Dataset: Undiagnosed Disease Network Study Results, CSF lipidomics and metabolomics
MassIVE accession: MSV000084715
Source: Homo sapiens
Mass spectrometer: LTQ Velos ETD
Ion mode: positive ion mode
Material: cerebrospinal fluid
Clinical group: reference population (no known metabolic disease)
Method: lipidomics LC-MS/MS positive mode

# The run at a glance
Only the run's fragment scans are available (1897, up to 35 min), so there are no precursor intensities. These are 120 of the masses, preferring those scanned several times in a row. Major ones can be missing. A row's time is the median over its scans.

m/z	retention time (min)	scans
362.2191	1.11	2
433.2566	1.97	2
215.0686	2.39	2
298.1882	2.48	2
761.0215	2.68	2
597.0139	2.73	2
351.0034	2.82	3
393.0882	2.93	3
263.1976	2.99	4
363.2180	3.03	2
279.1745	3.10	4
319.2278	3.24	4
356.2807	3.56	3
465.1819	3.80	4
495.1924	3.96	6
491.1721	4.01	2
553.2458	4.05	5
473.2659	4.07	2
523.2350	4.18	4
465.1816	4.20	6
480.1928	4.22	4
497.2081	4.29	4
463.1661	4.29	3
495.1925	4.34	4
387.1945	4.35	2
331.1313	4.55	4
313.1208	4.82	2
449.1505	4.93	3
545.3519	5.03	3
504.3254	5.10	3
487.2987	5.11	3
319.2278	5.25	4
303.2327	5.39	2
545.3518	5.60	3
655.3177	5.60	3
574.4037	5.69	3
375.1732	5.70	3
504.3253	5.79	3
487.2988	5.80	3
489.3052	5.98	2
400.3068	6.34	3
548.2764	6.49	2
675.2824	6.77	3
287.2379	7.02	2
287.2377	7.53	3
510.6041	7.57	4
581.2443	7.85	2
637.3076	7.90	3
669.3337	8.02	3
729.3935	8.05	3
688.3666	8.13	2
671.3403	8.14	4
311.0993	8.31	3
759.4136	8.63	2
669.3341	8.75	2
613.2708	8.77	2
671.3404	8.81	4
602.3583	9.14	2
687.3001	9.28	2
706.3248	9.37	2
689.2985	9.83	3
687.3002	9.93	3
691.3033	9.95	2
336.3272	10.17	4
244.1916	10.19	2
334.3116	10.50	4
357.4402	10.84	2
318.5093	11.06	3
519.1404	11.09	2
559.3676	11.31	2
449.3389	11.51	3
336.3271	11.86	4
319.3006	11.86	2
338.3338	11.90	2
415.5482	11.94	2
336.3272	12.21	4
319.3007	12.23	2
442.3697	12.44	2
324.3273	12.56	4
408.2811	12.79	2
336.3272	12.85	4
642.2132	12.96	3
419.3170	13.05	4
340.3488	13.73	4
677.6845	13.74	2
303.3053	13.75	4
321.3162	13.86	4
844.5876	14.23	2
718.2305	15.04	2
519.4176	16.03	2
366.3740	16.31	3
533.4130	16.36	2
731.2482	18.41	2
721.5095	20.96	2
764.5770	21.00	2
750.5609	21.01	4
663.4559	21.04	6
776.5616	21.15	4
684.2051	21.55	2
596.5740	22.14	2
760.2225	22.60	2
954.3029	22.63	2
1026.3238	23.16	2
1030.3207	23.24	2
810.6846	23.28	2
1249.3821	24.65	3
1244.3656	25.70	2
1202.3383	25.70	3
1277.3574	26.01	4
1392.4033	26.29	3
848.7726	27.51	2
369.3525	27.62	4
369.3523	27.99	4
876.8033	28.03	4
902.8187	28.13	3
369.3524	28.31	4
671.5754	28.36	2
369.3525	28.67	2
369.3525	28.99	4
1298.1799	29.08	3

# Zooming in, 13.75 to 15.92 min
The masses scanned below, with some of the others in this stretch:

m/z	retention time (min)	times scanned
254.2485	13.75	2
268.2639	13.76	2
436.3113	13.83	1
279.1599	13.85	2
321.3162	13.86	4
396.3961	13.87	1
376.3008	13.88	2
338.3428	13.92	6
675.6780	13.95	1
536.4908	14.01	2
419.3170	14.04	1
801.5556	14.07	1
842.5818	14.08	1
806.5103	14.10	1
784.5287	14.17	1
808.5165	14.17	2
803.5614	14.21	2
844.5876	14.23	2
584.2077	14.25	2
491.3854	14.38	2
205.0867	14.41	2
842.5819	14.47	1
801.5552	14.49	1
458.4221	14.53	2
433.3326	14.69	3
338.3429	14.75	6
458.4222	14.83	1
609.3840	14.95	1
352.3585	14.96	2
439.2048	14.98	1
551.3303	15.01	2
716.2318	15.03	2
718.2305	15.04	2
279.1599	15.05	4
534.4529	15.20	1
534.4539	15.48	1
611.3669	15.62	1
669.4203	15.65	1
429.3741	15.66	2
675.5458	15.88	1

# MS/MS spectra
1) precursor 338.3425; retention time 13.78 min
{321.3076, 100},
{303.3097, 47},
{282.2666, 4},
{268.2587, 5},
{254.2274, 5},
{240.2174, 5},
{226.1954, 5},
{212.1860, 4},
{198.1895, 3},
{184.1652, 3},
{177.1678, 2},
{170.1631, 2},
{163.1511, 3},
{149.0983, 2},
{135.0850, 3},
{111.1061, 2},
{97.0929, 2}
Ion formula probably C22H44NO+. This scan alone may not settle the call. Much of the strong signal is not assigned to this ion.

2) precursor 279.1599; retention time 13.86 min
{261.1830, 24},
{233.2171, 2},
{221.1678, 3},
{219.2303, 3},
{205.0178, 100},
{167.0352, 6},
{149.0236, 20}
Composition C16H23O4+; not identified further. This scan alone may not settle the call. Much of the strong signal is not assigned to this ion.

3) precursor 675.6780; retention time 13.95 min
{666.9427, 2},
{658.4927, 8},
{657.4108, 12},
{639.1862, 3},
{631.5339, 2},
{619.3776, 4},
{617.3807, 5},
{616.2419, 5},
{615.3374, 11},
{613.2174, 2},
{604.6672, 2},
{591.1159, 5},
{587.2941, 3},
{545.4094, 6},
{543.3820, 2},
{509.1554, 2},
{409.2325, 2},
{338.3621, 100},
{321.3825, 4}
Composition C44H87N2O2+; not identified further. This scan alone may not settle the call. Much of the strong signal is not assigned to this ion.

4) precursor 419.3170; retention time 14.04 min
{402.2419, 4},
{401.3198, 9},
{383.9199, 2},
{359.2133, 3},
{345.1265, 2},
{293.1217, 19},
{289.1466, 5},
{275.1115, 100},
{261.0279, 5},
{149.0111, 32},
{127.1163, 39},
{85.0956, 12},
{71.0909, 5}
Ion formula probably C26H43O4+. This scan alone may not settle the call. Much of the strong signal is not assigned to this ion.

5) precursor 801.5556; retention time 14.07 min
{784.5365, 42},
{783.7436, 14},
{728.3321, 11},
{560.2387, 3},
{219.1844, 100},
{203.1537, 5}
[M+NH4]+ of C48H69N3O6; best candidate, uncertain: Irganox 3114, CC(C)(C)c1cc(Cn2c(=O)n(Cc3cc(C(C)(C)C)c(O)c(C(C)(C)C)c3)c(=O)n(Cc3cc(C(C)(C)C)c(O)c(C(C)(C)C)c3)c2=O)cc(C(C)(C)C)c1O. This scan alone may not settle the call.
Chance of each structure for C48H69N3O6 [M+NH4]+: 0.53 Irganox 3114, CC(C)(C)c1cc(Cn2c(=O)n(Cc3cc(C(C)(C)C)c(O)c(C(C)(C)C)c3)c(=O)n(Cc3cc(C(C)(C)C)c(O)c(C(C)(C)C)c3)c2=O)cc(C(C)(C)C)c1O; 0.47 none of these

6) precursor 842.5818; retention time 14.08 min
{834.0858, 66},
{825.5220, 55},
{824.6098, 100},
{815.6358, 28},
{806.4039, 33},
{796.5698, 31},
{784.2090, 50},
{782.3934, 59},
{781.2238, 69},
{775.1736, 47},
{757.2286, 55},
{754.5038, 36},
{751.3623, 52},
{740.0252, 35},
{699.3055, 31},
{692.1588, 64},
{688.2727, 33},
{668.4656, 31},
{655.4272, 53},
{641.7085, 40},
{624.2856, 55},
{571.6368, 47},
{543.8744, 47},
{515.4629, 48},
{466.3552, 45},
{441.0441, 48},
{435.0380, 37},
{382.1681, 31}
Ion formula probably C50H76N5O6+. This ion alone may not settle the call. Much of the strong signal is not assigned to this ion.

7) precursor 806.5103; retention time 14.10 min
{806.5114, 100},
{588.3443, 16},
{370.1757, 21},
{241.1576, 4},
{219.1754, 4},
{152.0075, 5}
Comes out with scan 5, and the two masses fit one molecule, C48H69N3O6, as [M+NH4]+ there and [M+Na]+ here. Without that clue: [M+Na]+ of C48H69N3O6; a weak lead is CC(C)Cc1cc(Cn2c(=O)n(Cc3cc(CC(C)C)c(O)c(C(C)(C)C)c3)c(=O)n(Cc3cc(CC(C)C)c(O)c(C(C)(C)C)c3)c2=O)cc(C(C)(C)C)c1O or something close to it. Likely class: Benzene and substituted derivatives.
Annotated peaks: 152.0075 = C3H3N3NaO3+; 219.1754 = C15H23O+; 241.1576 = C15H22NaO+; 370.1757 = C18H25N3NaO4+; 806.5114 = precursor

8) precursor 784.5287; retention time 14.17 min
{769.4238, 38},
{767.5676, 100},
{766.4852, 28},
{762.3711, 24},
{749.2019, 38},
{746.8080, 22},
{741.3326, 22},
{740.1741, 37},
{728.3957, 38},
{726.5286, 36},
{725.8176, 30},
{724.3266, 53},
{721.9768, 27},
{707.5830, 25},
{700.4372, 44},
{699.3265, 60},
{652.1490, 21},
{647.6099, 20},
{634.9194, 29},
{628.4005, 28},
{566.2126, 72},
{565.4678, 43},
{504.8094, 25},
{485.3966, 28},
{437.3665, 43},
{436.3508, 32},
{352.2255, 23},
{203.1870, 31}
Ion formula probably C48H70N3O6+. This ion alone may not settle the call.

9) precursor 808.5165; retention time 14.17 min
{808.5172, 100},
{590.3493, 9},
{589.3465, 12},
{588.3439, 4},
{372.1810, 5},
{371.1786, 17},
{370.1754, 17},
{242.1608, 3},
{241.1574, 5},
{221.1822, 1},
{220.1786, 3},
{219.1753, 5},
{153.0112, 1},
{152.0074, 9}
Ion formula probably C48H69N3NaO6+. What was isolated is the M+2 isotope of that ion.

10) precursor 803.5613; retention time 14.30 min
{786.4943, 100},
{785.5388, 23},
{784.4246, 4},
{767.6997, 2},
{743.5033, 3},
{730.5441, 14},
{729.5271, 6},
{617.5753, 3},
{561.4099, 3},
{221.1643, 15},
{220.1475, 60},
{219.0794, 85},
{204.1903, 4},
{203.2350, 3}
Ion formula probably C48H73N4O6+. What was isolated is the M+2 isotope of that ion.

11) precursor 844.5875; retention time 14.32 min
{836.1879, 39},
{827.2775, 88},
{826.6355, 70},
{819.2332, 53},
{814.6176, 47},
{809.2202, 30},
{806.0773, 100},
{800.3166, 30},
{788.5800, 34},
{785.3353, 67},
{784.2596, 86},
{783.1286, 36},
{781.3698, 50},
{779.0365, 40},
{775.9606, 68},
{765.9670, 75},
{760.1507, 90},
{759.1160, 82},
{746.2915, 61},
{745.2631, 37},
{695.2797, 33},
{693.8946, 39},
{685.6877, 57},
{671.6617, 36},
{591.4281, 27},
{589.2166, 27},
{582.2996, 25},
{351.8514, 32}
Ion formula probably C49H83NO8P+. This scan alone may not settle the call. Much of the strong signal is not assigned to this ion.

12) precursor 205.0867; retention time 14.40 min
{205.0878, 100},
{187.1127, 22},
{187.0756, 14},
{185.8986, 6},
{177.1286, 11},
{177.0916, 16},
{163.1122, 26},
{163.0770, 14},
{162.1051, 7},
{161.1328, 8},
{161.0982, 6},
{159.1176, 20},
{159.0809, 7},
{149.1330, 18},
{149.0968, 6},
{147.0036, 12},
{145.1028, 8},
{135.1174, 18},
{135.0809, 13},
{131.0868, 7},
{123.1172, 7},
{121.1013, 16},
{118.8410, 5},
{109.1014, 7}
Ion formula probably C12H13O3+. This scan alone may not settle the call.

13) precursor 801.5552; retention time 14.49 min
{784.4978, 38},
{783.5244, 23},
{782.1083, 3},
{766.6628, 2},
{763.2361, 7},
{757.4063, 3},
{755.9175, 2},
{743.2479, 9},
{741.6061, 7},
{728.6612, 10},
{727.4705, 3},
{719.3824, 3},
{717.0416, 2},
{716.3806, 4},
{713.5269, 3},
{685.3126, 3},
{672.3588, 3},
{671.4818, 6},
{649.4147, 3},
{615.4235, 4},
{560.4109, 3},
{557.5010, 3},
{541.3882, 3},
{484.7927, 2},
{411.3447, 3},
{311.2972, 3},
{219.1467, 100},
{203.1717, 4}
Ion formula probably C48H73N4O6+. This ion alone may not settle the call.
Annotated peaks: 219.1467 = C8H19N4O3+; 671.4818 = C43H63N2O4+; 783.5244 = C48H69N3O6+•

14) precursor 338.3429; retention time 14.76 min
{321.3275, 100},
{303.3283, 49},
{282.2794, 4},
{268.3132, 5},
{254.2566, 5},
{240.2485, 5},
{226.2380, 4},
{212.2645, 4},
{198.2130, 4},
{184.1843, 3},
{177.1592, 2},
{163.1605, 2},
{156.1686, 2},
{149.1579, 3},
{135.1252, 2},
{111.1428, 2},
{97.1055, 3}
Composition C22H44NO+; not identified further. This scan alone may not settle the call. Much of the strong signal is not assigned to this ion.

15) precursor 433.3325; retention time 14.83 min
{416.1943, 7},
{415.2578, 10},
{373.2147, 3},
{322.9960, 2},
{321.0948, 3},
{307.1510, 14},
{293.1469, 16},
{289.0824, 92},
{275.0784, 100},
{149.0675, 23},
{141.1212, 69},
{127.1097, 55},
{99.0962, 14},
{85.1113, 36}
Ion formula probably C27H45O4+. This scan alone may not settle the call. Much of the strong signal is not assigned to this ion.

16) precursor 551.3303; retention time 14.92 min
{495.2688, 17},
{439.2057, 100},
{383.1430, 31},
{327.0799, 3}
[M+H]+ of C34H47O4P; best candidate, uncertain: bis(2,4-ditert-butylphenyl) phenyl phosphate, CC(C)(C)c1ccc(OP(=O)(Oc2ccccc2)Oc2ccc(C(C)(C)C)cc2C(C)(C)C)c(C(C)(C)C)c1.
Annotated peaks: 383.1430 = C22H24O4P+; 439.2057 = C26H32O4P+; 495.2688 = C30H40O4P+ loss of C4H8
Chance of each structure for C34H47O4P [M+H]+: 0.55 bis(2,4-ditert-butylphenyl) phenyl phosphate, CC(C)(C)c1ccc(OP(=O)(Oc2ccccc2)Oc2ccc(C(C)(C)C)cc2C(C)(C)C)c(C(C)(C)C)c1; 0.45 none of these

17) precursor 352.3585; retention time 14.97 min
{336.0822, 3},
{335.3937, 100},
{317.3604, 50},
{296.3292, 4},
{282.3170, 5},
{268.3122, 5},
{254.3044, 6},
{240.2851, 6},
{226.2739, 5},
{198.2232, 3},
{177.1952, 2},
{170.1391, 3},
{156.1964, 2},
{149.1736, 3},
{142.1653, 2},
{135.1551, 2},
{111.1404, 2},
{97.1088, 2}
Composition C23H46NO+; not identified further. This scan alone may not settle the call. Much of the strong signal is not assigned to this ion.

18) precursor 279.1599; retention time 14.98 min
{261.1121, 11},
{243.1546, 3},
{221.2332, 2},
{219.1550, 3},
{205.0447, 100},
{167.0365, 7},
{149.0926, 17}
Composition C16H23O4+; not identified further. This scan alone may not settle the call. Much of the strong signal is not assigned to this ion.

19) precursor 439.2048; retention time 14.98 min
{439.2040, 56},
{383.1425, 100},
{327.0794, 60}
Likely formula C26H31O4P ([M+H]+, ion C26H32O4P+).
Annotated peaks: 327.0794 = C18H16O4P+; 383.1425 = C22H24O4P+ loss of C4H8; 439.2040 = precursor

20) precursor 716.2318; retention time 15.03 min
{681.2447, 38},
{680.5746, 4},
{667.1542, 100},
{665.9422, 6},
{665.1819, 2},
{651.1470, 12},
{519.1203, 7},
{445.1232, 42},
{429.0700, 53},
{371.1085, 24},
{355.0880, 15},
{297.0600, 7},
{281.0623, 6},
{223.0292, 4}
Reads as siloxane background ion. This scan alone may not settle the call.

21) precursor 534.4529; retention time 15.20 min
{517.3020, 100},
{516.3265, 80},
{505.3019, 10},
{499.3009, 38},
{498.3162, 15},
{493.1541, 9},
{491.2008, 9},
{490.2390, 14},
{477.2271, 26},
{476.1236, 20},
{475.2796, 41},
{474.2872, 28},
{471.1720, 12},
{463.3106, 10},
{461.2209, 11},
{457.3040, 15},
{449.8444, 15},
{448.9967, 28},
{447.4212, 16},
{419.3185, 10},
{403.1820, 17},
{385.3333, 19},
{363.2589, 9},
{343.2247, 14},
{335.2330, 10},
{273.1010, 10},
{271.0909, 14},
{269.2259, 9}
Ion formula probably C33H60NO4+. This scan alone may not settle the call. Much of the strong signal is not assigned to this ion.

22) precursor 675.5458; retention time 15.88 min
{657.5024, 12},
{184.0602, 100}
Ion formula probably C37H76N2O6P+. This scan alone may not settle the call.

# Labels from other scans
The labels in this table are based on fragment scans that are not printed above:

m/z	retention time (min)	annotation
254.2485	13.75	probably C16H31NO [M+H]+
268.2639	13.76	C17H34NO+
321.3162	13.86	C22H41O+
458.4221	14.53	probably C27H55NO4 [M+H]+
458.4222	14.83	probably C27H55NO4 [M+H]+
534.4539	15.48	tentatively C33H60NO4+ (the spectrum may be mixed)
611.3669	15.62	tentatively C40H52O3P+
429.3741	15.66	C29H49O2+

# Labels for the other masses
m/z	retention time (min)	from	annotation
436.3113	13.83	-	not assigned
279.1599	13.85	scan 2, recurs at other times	probably C16H23O4+ (the spectrum may be mixed) (perhaps background, or a peak's tail)
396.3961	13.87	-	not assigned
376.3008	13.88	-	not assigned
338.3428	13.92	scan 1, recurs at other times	tentatively C22H44NO+ (the spectrum may be mixed) (perhaps background, or a peak's tail)
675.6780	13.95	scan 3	probably C44H87N2O2+ (the spectrum may be mixed)
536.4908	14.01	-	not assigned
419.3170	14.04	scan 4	tentatively C26H43O4+ (the spectrum may be mixed)
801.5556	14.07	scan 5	tentatively Irganox 3114, C48H69N3O6 [M+NH4]+, usually a lab contaminant
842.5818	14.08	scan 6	tentatively C50H76N5O6+ (the spectrum may be mixed)
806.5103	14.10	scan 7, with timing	tentatively CC(C)Cc1cc(Cn2c(=O)n(Cc3cc(CC(C)C)c(O)c(C(C)(C)C)c3)c(=O)n(Cc3cc(CC(C)C)c(O)c(C(C)(C)C)c3)c2=O)cc(C(C)(C)C)c1O or an isomer, C48H69N3O6 [M+Na]+, usually a lab contaminant, though it may just be [M+Na]+ of the molecule that gives 801.5556 (tentatively Irganox 3114), usually a lab contaminant
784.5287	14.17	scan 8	tentatively C48H70N3O6+
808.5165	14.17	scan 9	perhaps an isotope peak of C48H69N3NaO6+
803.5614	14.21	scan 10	perhaps an isotope peak of C48H73N4O6+
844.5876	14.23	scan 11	tentatively C49H83NO8P+ (the spectrum may be mixed)
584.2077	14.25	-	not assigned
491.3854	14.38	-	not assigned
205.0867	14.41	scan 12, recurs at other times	tentatively C12H13O3+ (perhaps background, or a peak's tail)
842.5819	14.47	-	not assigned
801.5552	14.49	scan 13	tentatively C48H73N4O6+
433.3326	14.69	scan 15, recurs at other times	tentatively C27H45O4+ (the spectrum may be mixed) (perhaps background, or a peak's tail)
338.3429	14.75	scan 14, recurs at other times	probably C22H44NO+ (the spectrum may be mixed) (perhaps background, or a peak's tail)
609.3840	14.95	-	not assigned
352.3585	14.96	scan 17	probably C23H46NO+ (the spectrum may be mixed)
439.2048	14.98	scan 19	probably C26H31O4P [M+H]+
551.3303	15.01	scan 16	tentatively bis(2,4-ditert-butylphenyl) phenyl phosphate, C34H47O4P [M+H]+, usually a lab contaminant
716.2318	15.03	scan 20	probably a siloxane background ion
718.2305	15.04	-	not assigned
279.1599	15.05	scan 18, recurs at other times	probably C16H23O4+ (the spectrum may be mixed) (perhaps background, or a peak's tail)
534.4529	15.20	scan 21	tentatively C33H60NO4+ (the spectrum may be mixed)
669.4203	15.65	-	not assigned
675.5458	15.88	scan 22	tentatively C37H76N2O6P+